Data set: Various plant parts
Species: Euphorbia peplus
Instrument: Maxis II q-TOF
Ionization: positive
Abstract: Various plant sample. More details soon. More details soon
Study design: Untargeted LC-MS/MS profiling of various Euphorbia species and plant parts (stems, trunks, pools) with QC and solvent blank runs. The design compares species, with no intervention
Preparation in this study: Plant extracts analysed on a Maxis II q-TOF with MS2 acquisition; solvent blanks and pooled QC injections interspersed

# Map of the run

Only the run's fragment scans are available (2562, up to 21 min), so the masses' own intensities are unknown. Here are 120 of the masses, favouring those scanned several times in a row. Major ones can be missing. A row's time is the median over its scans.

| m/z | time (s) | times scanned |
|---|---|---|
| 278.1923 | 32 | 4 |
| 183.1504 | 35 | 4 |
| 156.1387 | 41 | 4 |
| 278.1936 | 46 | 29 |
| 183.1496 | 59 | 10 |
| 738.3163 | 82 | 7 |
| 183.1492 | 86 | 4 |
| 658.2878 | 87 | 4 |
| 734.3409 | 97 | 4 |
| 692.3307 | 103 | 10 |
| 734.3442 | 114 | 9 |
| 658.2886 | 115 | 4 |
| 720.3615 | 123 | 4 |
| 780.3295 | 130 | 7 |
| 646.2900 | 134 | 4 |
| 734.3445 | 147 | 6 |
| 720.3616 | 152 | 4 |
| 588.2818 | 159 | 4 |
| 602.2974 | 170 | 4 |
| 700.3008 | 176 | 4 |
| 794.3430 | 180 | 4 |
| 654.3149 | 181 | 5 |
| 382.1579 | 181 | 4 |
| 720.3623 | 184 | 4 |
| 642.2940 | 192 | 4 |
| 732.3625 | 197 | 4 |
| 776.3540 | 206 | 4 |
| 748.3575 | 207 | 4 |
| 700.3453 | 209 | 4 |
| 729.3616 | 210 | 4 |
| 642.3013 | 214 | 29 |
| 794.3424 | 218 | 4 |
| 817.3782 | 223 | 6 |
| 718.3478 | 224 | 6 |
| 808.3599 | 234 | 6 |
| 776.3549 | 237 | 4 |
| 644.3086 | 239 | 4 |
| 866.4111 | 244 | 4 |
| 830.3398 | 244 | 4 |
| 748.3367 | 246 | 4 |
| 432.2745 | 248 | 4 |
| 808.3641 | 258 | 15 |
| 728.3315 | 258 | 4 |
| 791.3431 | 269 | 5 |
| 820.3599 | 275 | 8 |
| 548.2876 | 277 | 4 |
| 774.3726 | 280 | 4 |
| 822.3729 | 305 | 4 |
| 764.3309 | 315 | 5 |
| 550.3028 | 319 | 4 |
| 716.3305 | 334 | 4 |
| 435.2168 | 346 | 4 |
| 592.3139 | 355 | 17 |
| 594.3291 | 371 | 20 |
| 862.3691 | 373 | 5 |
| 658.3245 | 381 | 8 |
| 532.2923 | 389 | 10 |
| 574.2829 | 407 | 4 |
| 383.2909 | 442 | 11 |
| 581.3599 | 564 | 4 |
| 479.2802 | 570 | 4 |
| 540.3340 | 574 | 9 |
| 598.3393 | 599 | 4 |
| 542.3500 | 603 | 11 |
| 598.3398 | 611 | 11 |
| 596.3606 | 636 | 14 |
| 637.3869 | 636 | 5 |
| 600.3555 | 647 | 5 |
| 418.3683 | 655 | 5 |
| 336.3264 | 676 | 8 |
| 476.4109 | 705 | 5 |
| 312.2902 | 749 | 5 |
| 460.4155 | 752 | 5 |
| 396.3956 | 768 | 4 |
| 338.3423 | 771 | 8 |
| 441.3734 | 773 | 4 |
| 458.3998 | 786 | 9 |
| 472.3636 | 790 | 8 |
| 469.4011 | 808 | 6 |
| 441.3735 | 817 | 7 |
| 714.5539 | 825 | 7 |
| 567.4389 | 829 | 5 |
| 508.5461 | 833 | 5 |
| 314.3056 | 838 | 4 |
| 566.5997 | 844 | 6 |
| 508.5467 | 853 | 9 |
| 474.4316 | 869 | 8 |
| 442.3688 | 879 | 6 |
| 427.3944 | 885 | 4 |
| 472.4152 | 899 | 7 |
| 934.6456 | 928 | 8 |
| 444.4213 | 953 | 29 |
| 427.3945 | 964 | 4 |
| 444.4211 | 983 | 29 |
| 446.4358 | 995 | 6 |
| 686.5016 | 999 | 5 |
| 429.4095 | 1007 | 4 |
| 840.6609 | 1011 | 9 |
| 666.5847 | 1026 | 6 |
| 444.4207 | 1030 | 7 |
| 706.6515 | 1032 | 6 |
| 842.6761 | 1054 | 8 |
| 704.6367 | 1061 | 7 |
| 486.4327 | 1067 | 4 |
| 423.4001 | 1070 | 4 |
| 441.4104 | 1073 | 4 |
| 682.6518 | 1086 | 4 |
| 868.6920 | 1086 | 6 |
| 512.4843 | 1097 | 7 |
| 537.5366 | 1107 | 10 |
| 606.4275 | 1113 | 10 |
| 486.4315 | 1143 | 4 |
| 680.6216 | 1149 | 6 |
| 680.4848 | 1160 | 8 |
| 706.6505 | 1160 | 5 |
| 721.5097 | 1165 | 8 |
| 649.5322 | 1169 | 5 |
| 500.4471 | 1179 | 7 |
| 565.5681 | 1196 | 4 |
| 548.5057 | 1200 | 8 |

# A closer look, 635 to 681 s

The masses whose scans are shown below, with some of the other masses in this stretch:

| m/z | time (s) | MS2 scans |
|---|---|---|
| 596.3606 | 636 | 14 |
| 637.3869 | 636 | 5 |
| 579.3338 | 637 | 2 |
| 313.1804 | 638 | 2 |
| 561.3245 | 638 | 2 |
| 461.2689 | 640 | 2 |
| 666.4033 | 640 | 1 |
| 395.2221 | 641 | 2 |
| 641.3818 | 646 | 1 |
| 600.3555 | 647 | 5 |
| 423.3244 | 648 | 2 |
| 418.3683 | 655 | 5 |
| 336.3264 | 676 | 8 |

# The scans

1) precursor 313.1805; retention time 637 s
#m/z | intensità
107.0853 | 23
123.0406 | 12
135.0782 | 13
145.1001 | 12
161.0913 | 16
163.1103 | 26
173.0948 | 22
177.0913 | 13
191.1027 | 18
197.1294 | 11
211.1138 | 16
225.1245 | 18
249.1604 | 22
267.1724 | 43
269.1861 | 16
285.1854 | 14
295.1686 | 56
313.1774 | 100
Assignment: Tentative composition C20H25O3+. A better scan would help confirm this.
Peaks:
- m/z 313.1774 precursor
- m/z 295.1686 C20H23O2+ loss of H2O
- m/z 285.1854 C19H25O2+ loss of CO
- m/z 269.1861 C19H25O+ loss of CO2
- m/z 267.1724 C19H23O+ loss of CH2O2
- m/z 249.1604 C19H21+ loss of CH2O2 + H2O
- m/z 225.1245 C16H17O+ loss of C4H8O2
- m/z 177.0913 C11H13O2+ loss of C9H12O
- m/z 173.0948 C12H13O+ loss of C8H12O2
- m/z 163.1103 C11H15O+ loss of C9H10O2
- m/z 145.1001 C11H13+ loss of C9H12O3
- m/z 135.0782 C9H11O+ loss of C11H14O2
- m/z 107.0853 C8H11+

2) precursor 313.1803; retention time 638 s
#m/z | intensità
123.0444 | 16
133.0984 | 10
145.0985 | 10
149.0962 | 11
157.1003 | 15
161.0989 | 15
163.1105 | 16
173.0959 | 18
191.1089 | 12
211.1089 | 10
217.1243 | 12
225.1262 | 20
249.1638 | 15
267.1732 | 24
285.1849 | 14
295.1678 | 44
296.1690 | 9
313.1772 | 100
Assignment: Tentative composition C20H25O3+. A better scan would help confirm this.
Peaks:
- m/z 313.1772 precursor
- m/z 295.1678 C20H23O2+ loss of H2O
- m/z 285.1849 C19H25O2+ loss of CO
- m/z 267.1732 C19H23O+ loss of CH2O2
- m/z 249.1638 C19H21+ loss of CH2O2 + H2O
- m/z 225.1262 C16H17O+ loss of C4H8O2
- m/z 211.1089 C15H15O+ loss of C5H10O2
- m/z 173.0959 C12H13O+ loss of C8H12O2
- m/z 163.1105 C11H15O+ loss of C9H10O2
- m/z 157.1003 C12H13+ loss of C8H12O3
- m/z 149.0962 C10H13O+ loss of C10H12O2
- m/z 123.0444 C7H7O2+ loss of C13H18O

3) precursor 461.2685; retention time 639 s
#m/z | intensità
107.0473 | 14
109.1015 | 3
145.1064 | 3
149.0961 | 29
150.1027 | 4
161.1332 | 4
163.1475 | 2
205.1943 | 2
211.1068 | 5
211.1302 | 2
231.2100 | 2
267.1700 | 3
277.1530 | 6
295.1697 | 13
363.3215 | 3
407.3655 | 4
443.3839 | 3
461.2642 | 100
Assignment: Tentative composition C30H37O4+. Another ion of the same compound would help confirm this.
Peaks:
- m/z 461.2642 precursor
- m/z 295.1697 C20H23O2+ loss of C10H14O2
- m/z 231.2100 C17H27+
- m/z 211.1302 C12H19O3+
- m/z 205.1943 C15H25+
- m/z 163.1475 C12H19+
- m/z 161.1332 C12H17+
- m/z 149.0961 C10H13O+
- m/z 109.1015 C8H13+
- m/z 107.0473 C7H7O+

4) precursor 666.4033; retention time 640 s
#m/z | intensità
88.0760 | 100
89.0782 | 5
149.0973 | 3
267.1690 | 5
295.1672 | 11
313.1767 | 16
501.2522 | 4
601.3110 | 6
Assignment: By mass alone: 88.0760 C4H10NO+. Formula candidates: C32H60NO13+, score 0.15; C39H56NO8+, score 0.09.

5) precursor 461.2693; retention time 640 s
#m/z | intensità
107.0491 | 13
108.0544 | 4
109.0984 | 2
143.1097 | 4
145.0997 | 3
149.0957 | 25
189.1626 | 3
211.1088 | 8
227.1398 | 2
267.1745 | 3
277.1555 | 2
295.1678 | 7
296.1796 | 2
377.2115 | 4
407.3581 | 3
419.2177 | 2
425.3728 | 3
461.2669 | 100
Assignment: Tentative composition C30H37O4+. Another ion of the same compound would help confirm this.
Peaks:
- m/z 461.2669 precursor
- m/z 419.2177 C27H31O4+ loss of C3H6
- m/z 377.2115 C25H29O3+ loss of C5H8O
- m/z 295.1678 C20H23O2+ loss of C10H14O2
- m/z 277.1555 C20H21O+ loss of C10H16O3
- m/z 267.1745 C19H23O+ loss of C11H14O3
- m/z 227.1398 C16H19O+
- m/z 211.1088 C15H15O+
- m/z 189.1626 C14H21+
- m/z 149.0957 C10H13O+
- m/z 145.0997 C11H13+
- m/z 107.0491 C7H7O+

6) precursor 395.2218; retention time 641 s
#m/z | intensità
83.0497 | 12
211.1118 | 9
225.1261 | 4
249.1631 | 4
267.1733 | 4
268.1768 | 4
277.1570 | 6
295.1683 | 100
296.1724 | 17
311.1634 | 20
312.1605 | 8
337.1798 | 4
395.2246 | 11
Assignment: Tentative composition C25H31O4+.
Peaks:
- m/z 395.2246 precursor
- m/z 311.1634 C20H23O3+ loss of C5H8O
- m/z 295.1683 C20H23O2+ loss of C5H8O2
- m/z 277.1570 C20H21O+ loss of C5H10O3
- m/z 249.1631 C19H21+ loss of C6H10O4
- m/z 225.1261 C16H17O+ loss of C9H14O3
- m/z 211.1118 C15H15O+ loss of C10H16O3
- m/z 83.0497 C5H7O+

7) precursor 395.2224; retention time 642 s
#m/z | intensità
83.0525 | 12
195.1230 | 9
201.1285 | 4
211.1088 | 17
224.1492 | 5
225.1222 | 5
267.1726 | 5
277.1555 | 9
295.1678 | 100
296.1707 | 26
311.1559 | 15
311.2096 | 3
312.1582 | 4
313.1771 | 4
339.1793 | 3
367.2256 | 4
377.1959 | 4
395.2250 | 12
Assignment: Tentative composition C25H31O4+.
Peaks:
- m/z 395.2250 precursor
- m/z 313.1771 C20H25O3+ loss of C5H6O
- m/z 295.1678 C20H23O2+ loss of C5H8O2
- m/z 277.1555 C20H21O+ loss of C5H10O3
- m/z 267.1726 C19H23O+ loss of C6H8O3
- m/z 211.1088 C15H15O+ loss of C10H16O3

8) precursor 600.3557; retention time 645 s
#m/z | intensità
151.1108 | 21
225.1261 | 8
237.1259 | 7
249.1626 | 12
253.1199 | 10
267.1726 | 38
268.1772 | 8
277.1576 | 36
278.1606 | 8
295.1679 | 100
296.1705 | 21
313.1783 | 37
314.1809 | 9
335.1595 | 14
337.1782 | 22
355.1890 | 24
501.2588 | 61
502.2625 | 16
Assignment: Ion C34H50NO8+, likely [M+NH4]+ of C34H46O8; structure open. Class: Prenol lipids. A better scan would help confirm this.
Peaks:
- m/z 501.2588 C32H37O5+
- m/z 355.1890 C22H27O4+
- m/z 337.1782 C22H25O3+
- m/z 335.1595 C22H23O3+
- m/z 313.1783 C20H25O3+
- m/z 295.1679 C20H23O2+
- m/z 277.1576 C20H21O+
- m/z 267.1726 C19H23O+
- m/z 253.1199 C17H17O2+
- m/z 249.1626 C19H21+
- m/z 237.1259 C17H17O+
- m/z 225.1261 C16H17O+
- m/z 151.1108 C10H15O+

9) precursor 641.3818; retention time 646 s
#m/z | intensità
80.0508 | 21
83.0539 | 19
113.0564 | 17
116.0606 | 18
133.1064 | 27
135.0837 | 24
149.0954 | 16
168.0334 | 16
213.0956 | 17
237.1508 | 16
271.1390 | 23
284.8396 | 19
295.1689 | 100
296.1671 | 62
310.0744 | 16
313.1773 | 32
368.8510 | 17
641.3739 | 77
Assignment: Composition C36H53N2O8+; not identified further. Another ion of the same compound would help confirm this.
Peaks:
- m/z 641.3739 precursor
- m/z 295.1689 C20H23O2+
- m/z 271.1390 C10H23O8+
- m/z 213.0956 C7H17O7+
- m/z 149.0954 C10H13O+
- m/z 80.0508 C5H6N+

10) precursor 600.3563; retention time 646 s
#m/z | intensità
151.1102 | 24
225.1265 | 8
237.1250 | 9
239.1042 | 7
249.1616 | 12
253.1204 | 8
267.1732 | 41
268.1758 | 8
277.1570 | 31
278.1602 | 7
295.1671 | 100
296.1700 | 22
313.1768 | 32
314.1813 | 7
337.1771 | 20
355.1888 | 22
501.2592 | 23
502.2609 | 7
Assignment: Ion C34H50NO8+, likely [M+NH4]+ of C34H46O8; structure open. Class: Prenol lipids. A better scan would help confirm this.
Peaks:
- m/z 501.2592 C32H37O5+
- m/z 355.1888 C22H27O4+
- m/z 337.1771 C22H25O3+
- m/z 313.1768 C20H25O3+
- m/z 295.1671 C20H23O2+
- m/z 277.1570 C20H21O+
- m/z 267.1732 C19H23O+
- m/z 253.1204 C17H17O2+
- m/z 249.1616 C19H21+
- m/z 239.1042 C16H15O2+
- m/z 237.1250 C17H17O+
- m/z 225.1265 C16H17O+
- m/z 151.1102 C10H15O+

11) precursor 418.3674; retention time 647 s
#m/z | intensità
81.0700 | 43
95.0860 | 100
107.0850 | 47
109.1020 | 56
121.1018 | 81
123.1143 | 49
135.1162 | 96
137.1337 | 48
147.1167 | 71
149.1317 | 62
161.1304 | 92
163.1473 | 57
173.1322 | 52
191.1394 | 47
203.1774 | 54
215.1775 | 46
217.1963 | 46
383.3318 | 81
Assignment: Composition C27H48NO2+; not identified further.
Peaks:
- m/z 383.3318 C27H43O+ loss of H2O + NH3
- m/z 217.1963 C16H25+
- m/z 215.1775 C16H23+
- m/z 203.1774 C15H23+
- m/z 173.1322 C13H17+
- m/z 163.1473 C12H19+
- m/z 161.1304 C12H17+
- m/z 149.1317 C11H17+
- m/z 147.1167 C11H15+
- m/z 137.1337 C10H17+
- m/z 135.1162 C10H15+
- m/z 121.1018 C9H13+
- m/z 109.1020 C8H13+
- m/z 107.0850 C8H11+
- m/z 95.0860 C7H11+
- m/z 81.0700 C6H9+

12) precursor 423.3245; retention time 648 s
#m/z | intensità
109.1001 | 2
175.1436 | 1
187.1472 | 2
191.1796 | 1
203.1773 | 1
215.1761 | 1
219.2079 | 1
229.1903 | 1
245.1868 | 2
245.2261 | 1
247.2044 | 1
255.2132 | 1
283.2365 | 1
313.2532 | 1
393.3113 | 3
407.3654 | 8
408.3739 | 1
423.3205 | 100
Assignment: Tentative composition C29H43O2+. Possibly formed in the source.
Peaks:
- m/z 423.3205 precursor
- m/z 393.3113 C28H41O+ loss of CH2O
- m/z 313.2532 C22H33O+ loss of C7H10O
- m/z 247.2044 C17H27O+ loss of C12H16O
- m/z 245.2261 C18H29+ loss of C11H14O2
- m/z 245.1868 C17H25O+ loss of C12H18O
- m/z 219.2079 C16H27+
- m/z 203.1773 C15H23+
- m/z 191.1796 C14H23+
- m/z 187.1472 C14H19+
- m/z 109.1001 C8H13+

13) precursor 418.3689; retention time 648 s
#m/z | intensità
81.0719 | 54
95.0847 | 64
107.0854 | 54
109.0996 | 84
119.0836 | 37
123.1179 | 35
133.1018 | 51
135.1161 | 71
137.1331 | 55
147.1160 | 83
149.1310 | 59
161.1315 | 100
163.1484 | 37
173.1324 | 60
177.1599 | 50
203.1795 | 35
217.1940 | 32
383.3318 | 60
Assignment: Composition C27H48NO2+; not identified further.
Peaks:
- m/z 383.3318 C27H43O+ loss of H2O + NH3
- m/z 217.1940 C16H25+
- m/z 203.1795 C15H23+
- m/z 173.1324 C13H17+
- m/z 163.1484 C12H19+
- m/z 161.1315 C12H17+
- m/z 149.1310 C11H17+
- m/z 147.1160 C11H15+
- m/z 137.1331 C10H17+
- m/z 135.1161 C10H15+
- m/z 133.1018 C10H13+
- m/z 123.1179 C9H15+
- m/z 119.0836 C9H11+
- m/z 109.0996 C8H13+
- m/z 107.0854 C8H11+
- m/z 95.0847 C7H11+

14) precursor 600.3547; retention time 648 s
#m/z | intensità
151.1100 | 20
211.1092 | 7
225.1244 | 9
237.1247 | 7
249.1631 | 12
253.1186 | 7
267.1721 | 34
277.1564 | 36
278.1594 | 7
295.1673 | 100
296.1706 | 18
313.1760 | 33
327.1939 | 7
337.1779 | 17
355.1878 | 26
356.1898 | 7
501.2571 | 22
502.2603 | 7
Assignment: Ion C34H50NO8+, likely [M+NH4]+ of C34H46O8; structure open.
Peaks:
- m/z 501.2571 C32H37O5+
- m/z 355.1878 C22H27O4+
- m/z 337.1779 C22H25O3+
- m/z 327.1939 C21H27O3+
- m/z 313.1760 C20H25O3+
- m/z 295.1673 C20H23O2+
- m/z 277.1564 C20H21O+
- m/z 267.1721 C19H23O+
- m/z 253.1186 C17H17O2+
- m/z 249.1631 C19H21+
- m/z 237.1247 C17H17O+
- m/z 225.1244 C16H17O+
- m/z 211.1092 C15H15O+
- m/z 151.1100 C10H15O+

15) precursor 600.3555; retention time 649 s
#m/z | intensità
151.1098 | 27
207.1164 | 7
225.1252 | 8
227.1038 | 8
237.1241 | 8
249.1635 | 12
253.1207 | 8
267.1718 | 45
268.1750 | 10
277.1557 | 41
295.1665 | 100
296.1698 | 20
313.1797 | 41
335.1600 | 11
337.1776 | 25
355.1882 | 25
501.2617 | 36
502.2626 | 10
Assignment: Ion C34H50NO8+, likely [M+NH4]+ of C34H46O8; structure open. A better scan would help confirm this.
Peaks:
- m/z 501.2617 C32H37O5+
- m/z 355.1882 C22H27O4+
- m/z 337.1776 C22H25O3+
- m/z 335.1600 C22H23O3+
- m/z 313.1797 C20H25O3+
- m/z 295.1665 C20H23O2+
- m/z 277.1557 C20H21O+
- m/z 267.1718 C19H23O+
- m/z 253.1207 C17H17O2+
- m/z 249.1635 C19H21+
- m/z 237.1241 C17H17O+
- m/z 227.1038 C15H15O2+
- m/z 225.1252 C16H17O+
- m/z 207.1164 C16H15+
- m/z 151.1098 C10H15O+

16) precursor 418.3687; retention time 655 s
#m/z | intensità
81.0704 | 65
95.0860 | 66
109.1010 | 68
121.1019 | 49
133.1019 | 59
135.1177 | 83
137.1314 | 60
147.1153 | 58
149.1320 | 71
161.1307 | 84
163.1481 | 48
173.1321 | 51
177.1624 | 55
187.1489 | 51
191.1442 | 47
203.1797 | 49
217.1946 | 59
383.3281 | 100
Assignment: Composition C27H48NO2+; not identified further.
Peaks:
- m/z 383.3281 C27H43O+ loss of H2O + NH3
- m/z 217.1946 C16H25+
- m/z 203.1797 C15H23+
- m/z 191.1442 C13H19O+
- m/z 187.1489 C14H19+
- m/z 177.1624 C13H21+
- m/z 173.1321 C13H17+
- m/z 163.1481 C12H19+
- m/z 161.1307 C12H17+
- m/z 149.1320 C11H17+
- m/z 147.1153 C11H15+
- m/z 137.1314 C10H17+
- m/z 135.1177 C10H15+
- m/z 133.1019 C10H13+
- m/z 121.1019 C9H13+
- m/z 109.1010 C8H13+
- m/z 95.0860 C7H11+
- m/z 81.0704 C6H9+

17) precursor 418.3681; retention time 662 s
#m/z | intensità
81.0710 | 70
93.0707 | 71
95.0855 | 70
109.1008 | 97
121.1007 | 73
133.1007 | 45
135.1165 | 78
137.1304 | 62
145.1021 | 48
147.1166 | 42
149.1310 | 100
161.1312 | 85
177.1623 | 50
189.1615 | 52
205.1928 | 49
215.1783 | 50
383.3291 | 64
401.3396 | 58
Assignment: Ion C27H48NO2+, likely [M+NH4]+ of C27H44O2; structure open.
Peaks:
- m/z 401.3396 C27H45O2+ loss of NH3
- m/z 383.3291 C27H43O+ loss of H2O + NH3
- m/z 215.1783 C16H23+
- m/z 205.1928 C15H25+
- m/z 189.1615 C14H21+
- m/z 177.1623 C13H21+
- m/z 161.1312 C12H17+
- m/z 149.1310 C11H17+
- m/z 147.1166 C11H15+
- m/z 145.1021 C11H13+
- m/z 137.1304 C10H17+
- m/z 135.1165 C10H15+
- m/z 133.1007 C10H13+
- m/z 121.1007 C9H13+
- m/z 109.1008 C8H13+
- m/z 95.0855 C7H11+
- m/z 93.0707 C7H9+
- m/z 81.0710 C6H9+

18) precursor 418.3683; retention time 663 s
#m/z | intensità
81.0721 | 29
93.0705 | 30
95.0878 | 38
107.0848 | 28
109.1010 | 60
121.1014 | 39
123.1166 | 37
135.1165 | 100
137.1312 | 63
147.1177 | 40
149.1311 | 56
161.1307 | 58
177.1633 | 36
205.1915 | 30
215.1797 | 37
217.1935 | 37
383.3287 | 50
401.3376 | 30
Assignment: Ion C27H48NO2+, likely [M+NH4]+ of C27H44O2; structure open.
Peaks:
- m/z 401.3376 C27H45O2+ loss of NH3
- m/z 383.3287 C27H43O+ loss of H2O + NH3
- m/z 217.1935 C16H25+
- m/z 215.1797 C16H23+
- m/z 177.1633 C13H21+
- m/z 161.1307 C12H17+
- m/z 149.1311 C11H17+
- m/z 147.1177 C11H15+
- m/z 137.1312 C10H17+
- m/z 135.1165 C10H15+
- m/z 123.1166 C9H15+
- m/z 121.1014 C9H13+
- m/z 109.1010 C8H13+
- m/z 107.0848 C8H11+
- m/z 93.0705 C7H9+

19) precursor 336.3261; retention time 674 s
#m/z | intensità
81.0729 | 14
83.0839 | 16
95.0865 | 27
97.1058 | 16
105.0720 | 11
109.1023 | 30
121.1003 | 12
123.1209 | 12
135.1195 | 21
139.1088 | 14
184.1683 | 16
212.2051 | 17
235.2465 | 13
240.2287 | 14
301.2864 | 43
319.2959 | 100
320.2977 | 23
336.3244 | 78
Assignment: Likely the lipid FA 22:2 amide (C22H41NO, [M+H]+).
Peaks:
- m/z 336.3244 precursor
- m/z 319.2959 C22H39O+ loss of NH3
- m/z 301.2864 C22H37+ loss of H2O + NH3
- m/z 240.2287 C15H30NO+ loss of C7H12
- m/z 184.1683 C11H22NO+ loss of C11H20
- m/z 121.1003 C9H13+
- m/z 109.1023 C8H13+
- m/z 95.0865 C7H11+
- m/z 83.0839 C6H11+

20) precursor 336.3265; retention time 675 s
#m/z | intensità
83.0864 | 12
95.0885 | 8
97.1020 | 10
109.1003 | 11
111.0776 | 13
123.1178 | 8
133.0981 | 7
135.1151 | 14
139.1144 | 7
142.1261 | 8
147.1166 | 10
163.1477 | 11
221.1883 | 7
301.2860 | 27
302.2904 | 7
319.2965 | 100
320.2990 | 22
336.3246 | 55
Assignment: Tentative composition C22H42NO+.
Peaks:
- m/z 336.3246 precursor
- m/z 319.2965 C22H39O+ loss of NH3
- m/z 301.2860 C22H37+ loss of H2O + NH3
- m/z 221.1883 C15H25O+ loss of C7H17N
- m/z 163.1477 C12H19+ loss of C10H23NO
- m/z 147.1166 C11H15+
- m/z 135.1151 C10H15+
- m/z 123.1178 C9H15+
- m/z 109.1003 C8H13+
- m/z 97.1020 C7H13+
- m/z 83.0864 C6H11+

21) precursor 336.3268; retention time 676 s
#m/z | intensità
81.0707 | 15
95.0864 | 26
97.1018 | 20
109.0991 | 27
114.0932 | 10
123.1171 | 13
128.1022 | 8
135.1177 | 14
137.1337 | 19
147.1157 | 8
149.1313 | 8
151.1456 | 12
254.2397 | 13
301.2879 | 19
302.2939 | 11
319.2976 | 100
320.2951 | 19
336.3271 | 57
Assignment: A weak lead: FA 22:2 amide, C22H41NO, [M+H]+.
Peaks:
- m/z 336.3271 precursor
- m/z 320.2951 C21H38NO+ loss of CH4
- m/z 319.2976 C22H39O+ loss of NH3
- m/z 301.2879 C22H37+ loss of H2O + NH3
- m/z 149.1313 C11H17+ loss of C11H25NO
- m/z 147.1157 C11H15+
- m/z 137.1337 C10H17+ loss of C12H25NO
- m/z 135.1177 C10H15+
- m/z 123.1171 C9H15+
- m/z 109.0991 C8H13+
- m/z 97.1018 C7H13+
- m/z 95.0864 C7H11+
- m/z 81.0707 C6H9+

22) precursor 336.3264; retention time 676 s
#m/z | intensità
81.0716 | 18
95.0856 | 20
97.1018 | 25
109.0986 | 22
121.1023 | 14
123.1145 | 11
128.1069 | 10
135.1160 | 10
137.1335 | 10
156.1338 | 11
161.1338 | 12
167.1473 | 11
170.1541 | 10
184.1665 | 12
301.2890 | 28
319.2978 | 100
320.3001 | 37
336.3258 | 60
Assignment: Likely the lipid FA 22:2 amide (C22H41NO, [M+H]+).
Peaks:
- m/z 336.3258 precursor
- m/z 319.2978 C22H39O+ loss of NH3
- m/z 301.2890 C22H37+ loss of H2O + NH3
- m/z 170.1541 C10H20NO+ loss of C12H22
- m/z 161.1338 C12H17+
- m/z 137.1335 C10H17+ loss of C12H25NO
- m/z 135.1160 C10H15+
- m/z 128.1069 C7H14NO+
- m/z 121.1023 C9H13+
- m/z 97.1018 C7H13+
- m/z 95.0856 C7H11+

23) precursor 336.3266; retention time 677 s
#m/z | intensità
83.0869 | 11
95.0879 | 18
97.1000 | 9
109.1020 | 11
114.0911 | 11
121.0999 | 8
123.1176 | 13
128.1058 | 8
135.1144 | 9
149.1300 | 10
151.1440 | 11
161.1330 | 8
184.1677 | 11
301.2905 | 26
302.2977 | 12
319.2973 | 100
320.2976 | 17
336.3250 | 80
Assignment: Tentative composition C22H42NO+.
Peaks:
- m/z 336.3250 precursor
- m/z 320.2976 C21H38NO+ loss of CH4
- m/z 319.2973 C22H39O+ loss of NH3
- m/z 301.2905 C22H37+ loss of H2O + NH3
- m/z 184.1677 C11H22NO+ loss of C11H20
- m/z 161.1330 C12H17+
- m/z 128.1058 C7H14NO+
- m/z 123.1176 C9H15+
- m/z 121.0999 C9H13+
- m/z 114.0911 C6H12NO+
- m/z 109.1020 C8H13+
- m/z 97.1000 C7H13+
- m/z 83.0869 C6H11+

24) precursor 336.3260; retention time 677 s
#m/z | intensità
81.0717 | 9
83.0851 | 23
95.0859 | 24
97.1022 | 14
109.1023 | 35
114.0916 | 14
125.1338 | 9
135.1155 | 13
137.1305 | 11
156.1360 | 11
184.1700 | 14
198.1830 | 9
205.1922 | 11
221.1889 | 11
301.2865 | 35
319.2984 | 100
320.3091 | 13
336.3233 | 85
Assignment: A weak lead: FA 22:2 amide, C22H41NO, [M+H]+.
Peaks:
- m/z 336.3233 precursor
- m/z 319.2984 C22H39O+ loss of NH3
- m/z 301.2865 C22H37+ loss of H2O + NH3
- m/z 221.1889 C15H25O+ loss of C7H17N
- m/z 205.1922 C15H25+ loss of C7H17NO
- m/z 198.1830 C12H24NO+ loss of C10H18
- m/z 184.1700 C11H22NO+ loss of C11H20
- m/z 156.1360 C9H18NO+ loss of C13H24
- m/z 137.1305 C10H17+ loss of C12H25NO
- m/z 135.1155 C10H15+
- m/z 125.1338 C9H17+
- m/z 114.0916 C6H12NO+
- m/z 109.1023 C8H13+
- m/z 97.1022 C7H13+
- m/z 95.0859 C7H11+
- m/z 83.0851 C6H11+

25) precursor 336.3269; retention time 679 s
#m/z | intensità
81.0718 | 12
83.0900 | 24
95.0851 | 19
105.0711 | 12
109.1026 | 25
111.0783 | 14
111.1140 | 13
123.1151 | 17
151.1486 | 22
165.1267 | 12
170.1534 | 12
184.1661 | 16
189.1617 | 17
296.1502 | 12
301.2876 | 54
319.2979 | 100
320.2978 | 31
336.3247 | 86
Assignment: A weak lead: FA 22:2 amide, C22H41NO, [M+H]+.
Peaks:
- m/z 336.3247 precursor
- m/z 319.2979 C22H39O+ loss of NH3
- m/z 301.2876 C22H37+ loss of H2O + NH3
- m/z 170.1534 C10H20NO+ loss of C12H22
- m/z 165.1267 C11H17O+ loss of C11H25N
- m/z 151.1486 C11H19+ loss of C11H23NO
- m/z 123.1151 C9H15+
- m/z 111.0783 C7H11O+
- m/z 109.1026 C8H13+
- m/z 105.0711 C8H9+
- m/z 95.0851 C7H11+

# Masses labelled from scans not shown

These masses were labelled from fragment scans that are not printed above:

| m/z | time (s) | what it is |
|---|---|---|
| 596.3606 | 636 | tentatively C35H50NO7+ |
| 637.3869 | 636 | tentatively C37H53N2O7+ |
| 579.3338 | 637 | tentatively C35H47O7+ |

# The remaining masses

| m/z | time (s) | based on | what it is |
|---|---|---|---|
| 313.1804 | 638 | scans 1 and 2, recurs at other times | tentatively C20H25O3+ (perhaps background, or a peak's tail) |
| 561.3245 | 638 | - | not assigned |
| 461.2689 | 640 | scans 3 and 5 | tentatively C30H37O4+ |
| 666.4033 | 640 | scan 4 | not assigned |
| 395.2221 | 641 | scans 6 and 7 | tentatively C25H31O4+ |
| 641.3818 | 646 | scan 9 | probably C36H53N2O8+ |
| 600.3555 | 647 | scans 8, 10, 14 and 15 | probably C34H46O8 [M+NH4]+ |
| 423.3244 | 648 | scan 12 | tentatively C29H43O2+ |
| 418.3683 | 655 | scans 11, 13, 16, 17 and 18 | probably C27H44O2 [M+NH4]+ |
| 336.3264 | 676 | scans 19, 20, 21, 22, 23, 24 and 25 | likely FA 22:2 amide, C22H41NO [M+H]+, usually a lab contaminant |